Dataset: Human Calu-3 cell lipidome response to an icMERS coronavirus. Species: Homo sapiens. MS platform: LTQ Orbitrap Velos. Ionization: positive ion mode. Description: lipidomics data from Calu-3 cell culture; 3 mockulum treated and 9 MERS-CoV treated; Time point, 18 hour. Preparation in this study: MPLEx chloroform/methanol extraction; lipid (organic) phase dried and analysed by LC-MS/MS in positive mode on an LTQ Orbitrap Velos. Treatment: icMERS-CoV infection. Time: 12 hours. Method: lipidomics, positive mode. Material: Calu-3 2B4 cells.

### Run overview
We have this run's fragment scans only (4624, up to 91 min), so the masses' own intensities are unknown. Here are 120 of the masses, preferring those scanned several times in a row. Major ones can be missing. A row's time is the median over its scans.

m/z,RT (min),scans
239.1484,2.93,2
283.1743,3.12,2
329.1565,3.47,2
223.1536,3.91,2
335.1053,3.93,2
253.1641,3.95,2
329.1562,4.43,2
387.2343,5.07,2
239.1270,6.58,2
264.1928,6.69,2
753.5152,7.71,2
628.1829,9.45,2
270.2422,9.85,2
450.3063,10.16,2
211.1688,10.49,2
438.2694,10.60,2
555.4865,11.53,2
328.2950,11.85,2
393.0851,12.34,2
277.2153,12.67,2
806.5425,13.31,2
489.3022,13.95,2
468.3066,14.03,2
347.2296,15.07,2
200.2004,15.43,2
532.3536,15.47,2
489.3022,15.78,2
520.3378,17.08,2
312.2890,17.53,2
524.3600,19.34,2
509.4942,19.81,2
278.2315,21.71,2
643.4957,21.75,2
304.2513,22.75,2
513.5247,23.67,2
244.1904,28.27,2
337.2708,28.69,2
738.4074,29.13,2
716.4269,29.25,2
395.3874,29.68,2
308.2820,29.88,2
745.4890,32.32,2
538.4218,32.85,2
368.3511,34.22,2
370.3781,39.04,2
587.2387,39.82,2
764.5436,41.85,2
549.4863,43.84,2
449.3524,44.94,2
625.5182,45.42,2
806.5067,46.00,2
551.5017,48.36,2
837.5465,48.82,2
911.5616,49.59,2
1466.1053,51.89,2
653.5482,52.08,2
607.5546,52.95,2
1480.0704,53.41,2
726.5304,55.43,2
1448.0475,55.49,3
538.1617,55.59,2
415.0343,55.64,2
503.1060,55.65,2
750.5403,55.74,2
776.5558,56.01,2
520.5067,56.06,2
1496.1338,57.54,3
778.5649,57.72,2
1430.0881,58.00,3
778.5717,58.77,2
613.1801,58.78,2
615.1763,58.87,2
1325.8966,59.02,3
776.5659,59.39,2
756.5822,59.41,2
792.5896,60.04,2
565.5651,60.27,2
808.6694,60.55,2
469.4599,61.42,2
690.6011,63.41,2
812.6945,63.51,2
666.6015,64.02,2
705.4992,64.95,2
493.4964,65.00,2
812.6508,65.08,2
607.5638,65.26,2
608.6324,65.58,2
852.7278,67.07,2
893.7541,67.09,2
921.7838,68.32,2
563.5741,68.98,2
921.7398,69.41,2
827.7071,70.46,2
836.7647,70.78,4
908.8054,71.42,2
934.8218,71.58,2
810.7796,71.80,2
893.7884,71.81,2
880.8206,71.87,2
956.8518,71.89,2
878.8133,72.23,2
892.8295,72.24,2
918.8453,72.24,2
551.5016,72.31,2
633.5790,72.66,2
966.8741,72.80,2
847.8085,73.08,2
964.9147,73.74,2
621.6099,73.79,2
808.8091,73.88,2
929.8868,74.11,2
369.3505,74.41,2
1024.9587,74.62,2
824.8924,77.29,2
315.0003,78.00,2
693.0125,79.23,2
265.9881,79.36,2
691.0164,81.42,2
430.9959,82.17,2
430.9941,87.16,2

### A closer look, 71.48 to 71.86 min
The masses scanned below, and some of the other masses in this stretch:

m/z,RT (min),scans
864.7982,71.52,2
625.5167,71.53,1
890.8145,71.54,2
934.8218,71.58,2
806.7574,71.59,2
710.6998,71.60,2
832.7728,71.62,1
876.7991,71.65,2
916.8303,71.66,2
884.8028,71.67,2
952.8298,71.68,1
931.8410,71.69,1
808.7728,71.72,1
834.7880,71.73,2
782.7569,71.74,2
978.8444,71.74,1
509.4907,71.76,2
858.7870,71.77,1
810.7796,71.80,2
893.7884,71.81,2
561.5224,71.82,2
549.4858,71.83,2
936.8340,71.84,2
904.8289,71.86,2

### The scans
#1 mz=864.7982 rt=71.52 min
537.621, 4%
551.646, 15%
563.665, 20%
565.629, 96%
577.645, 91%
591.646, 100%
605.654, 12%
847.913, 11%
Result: Best ion formula, uncertain: C54H106NO6+.
Peak formulas, by exact mass:
  591.646 C41H83O+
  565.629 C39H81O+

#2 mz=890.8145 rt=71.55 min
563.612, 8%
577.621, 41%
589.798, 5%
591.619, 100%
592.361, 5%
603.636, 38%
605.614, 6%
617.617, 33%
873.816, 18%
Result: The ion is C56H108NO6+. A better scan would help confirm this.

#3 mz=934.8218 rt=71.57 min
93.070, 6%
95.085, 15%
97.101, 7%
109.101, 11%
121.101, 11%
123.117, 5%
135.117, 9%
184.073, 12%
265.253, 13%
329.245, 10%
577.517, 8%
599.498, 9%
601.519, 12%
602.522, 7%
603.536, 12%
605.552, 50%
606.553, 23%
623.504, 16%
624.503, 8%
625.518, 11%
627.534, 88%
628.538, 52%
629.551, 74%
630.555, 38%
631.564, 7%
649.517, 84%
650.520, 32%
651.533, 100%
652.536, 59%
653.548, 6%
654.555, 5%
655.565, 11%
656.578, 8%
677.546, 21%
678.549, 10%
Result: Best ion formula, uncertain: C61H108NO5+.
Peak formulas, by exact mass:
  655.565 C43H75O4+
  653.548 C43H73O4+
  651.533 C43H71O4+
  649.517 C43H69O4+
  631.564 C41H75O4+
  629.551 C41H73O4+
  627.534 C41H71O4+
  625.518 C41H69O4+
  623.504 C41H67O4+
  605.552 C39H73O4+
  603.536 C39H71O4+
  601.519 C39H69O4+
  577.517 C37H69O4+
  265.253 C18H33O+
  135.117 C10H15+
  123.117 C9H15+
  121.101 C9H13+
  109.101 C8H13+
  97.101 C7H13+
  95.085 C7H11+
  93.070 C7H9+

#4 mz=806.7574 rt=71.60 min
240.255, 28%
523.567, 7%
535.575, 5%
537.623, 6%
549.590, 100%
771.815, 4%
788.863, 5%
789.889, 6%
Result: Best ion formula, uncertain: C51H100NO5+. Some main peaks are unassigned, so the spectrum may be mixed.

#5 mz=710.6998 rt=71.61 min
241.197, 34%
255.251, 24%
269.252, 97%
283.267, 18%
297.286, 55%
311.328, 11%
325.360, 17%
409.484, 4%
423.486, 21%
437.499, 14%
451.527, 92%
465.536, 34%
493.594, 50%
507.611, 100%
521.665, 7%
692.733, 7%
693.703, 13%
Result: Best ion formula, uncertain: C45H92NO4+. A better scan would help confirm this.

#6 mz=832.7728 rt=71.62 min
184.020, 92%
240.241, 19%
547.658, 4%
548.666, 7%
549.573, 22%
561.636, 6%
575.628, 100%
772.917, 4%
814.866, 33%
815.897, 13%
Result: Best ion formula, uncertain: C53H102NO5+. A better scan would help confirm this.

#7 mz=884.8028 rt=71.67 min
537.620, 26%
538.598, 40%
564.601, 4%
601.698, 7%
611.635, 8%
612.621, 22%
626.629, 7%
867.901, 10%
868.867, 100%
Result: Best ion formula, uncertain: C57H106NO5+. Another ion of the same compound would help confirm this. Some main peaks are unassigned, so the spectrum may be mixed.

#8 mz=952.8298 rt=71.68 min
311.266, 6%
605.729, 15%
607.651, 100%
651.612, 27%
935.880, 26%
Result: Best ion formula, uncertain: C61H110NO6+. A better scan would help confirm this.

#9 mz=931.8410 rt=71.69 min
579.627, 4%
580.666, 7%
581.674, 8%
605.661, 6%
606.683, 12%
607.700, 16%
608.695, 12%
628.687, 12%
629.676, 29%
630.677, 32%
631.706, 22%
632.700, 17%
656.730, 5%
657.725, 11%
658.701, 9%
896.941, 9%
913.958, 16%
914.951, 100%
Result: Best ion formula, uncertain: C58H111N2O6+. Another ion of the same compound would help confirm this.

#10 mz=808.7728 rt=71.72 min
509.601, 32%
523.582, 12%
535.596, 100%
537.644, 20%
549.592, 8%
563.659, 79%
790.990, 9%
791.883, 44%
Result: Best ion formula, uncertain: C51H102NO5+. A better scan would help confirm this. Some main peaks are unassigned, so the spectrum may be mixed.

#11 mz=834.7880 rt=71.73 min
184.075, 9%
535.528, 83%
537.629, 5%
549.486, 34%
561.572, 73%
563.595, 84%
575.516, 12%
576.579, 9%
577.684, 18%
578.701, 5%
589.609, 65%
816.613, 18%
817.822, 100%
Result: Best ion formula, uncertain: C53H104NO5+. A better scan would help confirm this.

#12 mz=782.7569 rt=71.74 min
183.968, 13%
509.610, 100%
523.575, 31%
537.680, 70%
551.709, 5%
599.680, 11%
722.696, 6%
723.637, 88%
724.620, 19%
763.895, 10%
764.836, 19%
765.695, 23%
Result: Best ion formula, uncertain: C49H100NO5+. A better scan would help confirm this.

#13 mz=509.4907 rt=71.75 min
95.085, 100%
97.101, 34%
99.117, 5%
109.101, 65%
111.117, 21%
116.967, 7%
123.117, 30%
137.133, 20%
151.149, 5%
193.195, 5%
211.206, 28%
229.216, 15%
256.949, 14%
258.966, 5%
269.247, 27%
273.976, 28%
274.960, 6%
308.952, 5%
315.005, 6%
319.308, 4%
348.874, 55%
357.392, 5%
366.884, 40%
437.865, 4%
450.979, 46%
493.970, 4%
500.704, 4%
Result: Best ion formula, uncertain: C33H65O3+. A better scan would help confirm this. (p = 0.80).
Peak formulas, by exact mass:
  269.247 C17H33O2+
  229.216 C14H29O2+
  211.206 C14H27O+
  193.195 C14H25+
  151.149 C11H19+
  137.133 C10H17+
  123.117 C9H15+
  111.117 C8H15+
  109.101 C8H13+
  99.117 C7H15+
  97.101 C7H13+
  95.085 C7H11+

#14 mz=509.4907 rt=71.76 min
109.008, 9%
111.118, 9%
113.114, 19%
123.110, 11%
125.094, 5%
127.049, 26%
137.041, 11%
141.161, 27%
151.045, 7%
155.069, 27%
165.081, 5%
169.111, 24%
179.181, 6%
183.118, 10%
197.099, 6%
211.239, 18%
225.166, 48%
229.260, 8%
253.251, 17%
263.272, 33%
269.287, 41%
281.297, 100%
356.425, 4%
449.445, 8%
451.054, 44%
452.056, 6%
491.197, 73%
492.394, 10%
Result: Best ion formula, uncertain: C33H65O3+. A better scan would help confirm this. Some main peaks are unassigned, so the spectrum may be mixed.

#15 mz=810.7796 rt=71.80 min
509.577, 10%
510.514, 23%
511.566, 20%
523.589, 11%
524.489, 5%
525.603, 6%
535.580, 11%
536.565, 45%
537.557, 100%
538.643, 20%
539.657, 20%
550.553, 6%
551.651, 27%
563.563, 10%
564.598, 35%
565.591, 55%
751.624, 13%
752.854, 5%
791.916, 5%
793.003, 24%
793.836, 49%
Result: Best ion formula, uncertain: C51H102NO5+. The selected precursor is its M+2 isotope peak.

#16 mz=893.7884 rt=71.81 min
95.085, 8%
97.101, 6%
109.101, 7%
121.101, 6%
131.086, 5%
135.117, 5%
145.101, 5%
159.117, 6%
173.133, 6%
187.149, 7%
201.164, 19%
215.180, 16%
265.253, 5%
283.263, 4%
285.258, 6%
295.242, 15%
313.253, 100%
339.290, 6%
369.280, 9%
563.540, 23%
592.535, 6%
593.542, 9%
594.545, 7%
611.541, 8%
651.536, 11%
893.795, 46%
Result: Low-mass fragments fit 173.133 C13H17+, 159.117 C12H15+, 145.101 C11H13+, 135.117 C10H15+, 131.086 C10H11+, 121.101 C9H13+, 109.101 C8H13+, 97.101 C7H13+, 95.085 C7H11+. Formula: undetermined. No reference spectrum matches.

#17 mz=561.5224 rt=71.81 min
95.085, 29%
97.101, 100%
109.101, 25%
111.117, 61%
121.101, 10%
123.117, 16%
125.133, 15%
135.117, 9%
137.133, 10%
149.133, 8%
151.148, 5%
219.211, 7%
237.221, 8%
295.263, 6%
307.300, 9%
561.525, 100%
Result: Ranked ion formulas (unconfirmed): C37H69O3+, score 0.89. If C37H69O3+: assigned product ions: 307.300 C21H39O+, 295.263 C19H35O2+, 237.221 C16H29O+, 219.211 C16H27+, 151.148 C11H19+, 149.133 C11H17+, 137.133 C10H17+, 135.117 C10H15+, 125.133 C9H17+, 123.117 C9H15+, 121.101 C9H13+, 111.117 C8H15+, 109.101 C8H13+, 97.101 C7H13+, 95.085 C7H11+. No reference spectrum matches.

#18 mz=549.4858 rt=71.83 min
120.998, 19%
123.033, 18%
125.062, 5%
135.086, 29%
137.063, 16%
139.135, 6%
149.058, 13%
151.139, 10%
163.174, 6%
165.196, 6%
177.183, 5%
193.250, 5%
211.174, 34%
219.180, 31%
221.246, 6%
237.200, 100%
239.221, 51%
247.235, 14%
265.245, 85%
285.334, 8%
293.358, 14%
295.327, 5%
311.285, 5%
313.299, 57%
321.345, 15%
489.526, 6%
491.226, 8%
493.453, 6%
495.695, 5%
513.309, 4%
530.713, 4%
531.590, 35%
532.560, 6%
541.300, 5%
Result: The ion is C35H65O4+. A better scan would help confirm this.

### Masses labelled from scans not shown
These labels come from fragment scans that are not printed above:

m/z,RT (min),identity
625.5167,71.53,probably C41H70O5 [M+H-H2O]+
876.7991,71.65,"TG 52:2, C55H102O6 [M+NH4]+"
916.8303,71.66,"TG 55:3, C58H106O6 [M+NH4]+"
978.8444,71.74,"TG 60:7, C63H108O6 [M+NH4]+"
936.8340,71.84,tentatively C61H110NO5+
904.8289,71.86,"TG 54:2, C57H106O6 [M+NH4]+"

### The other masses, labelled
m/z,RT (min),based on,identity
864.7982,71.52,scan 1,tentatively C54H106NO6+
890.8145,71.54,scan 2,probably C56H108NO6+
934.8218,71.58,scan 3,tentatively C61H108NO5+
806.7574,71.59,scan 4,tentatively C51H100NO5+ (the spectrum may be mixed)
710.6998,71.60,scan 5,tentatively C45H92NO4+
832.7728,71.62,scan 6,tentatively C53H102NO5+
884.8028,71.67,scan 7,tentatively C57H106NO5+ (the spectrum may be mixed)
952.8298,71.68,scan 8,tentatively C61H110NO6+
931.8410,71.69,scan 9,tentatively C58H111N2O6+
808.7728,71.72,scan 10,tentatively C51H102NO5+ (the spectrum may be mixed)
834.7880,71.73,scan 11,tentatively C53H104NO5+
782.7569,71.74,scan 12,tentatively C49H100NO5+
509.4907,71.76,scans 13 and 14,tentatively C33H65O3+
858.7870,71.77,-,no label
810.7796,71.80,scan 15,perhaps an isotope peak of C51H102NO5+
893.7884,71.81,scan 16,no label
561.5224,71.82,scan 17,no label
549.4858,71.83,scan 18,probably C35H65O4+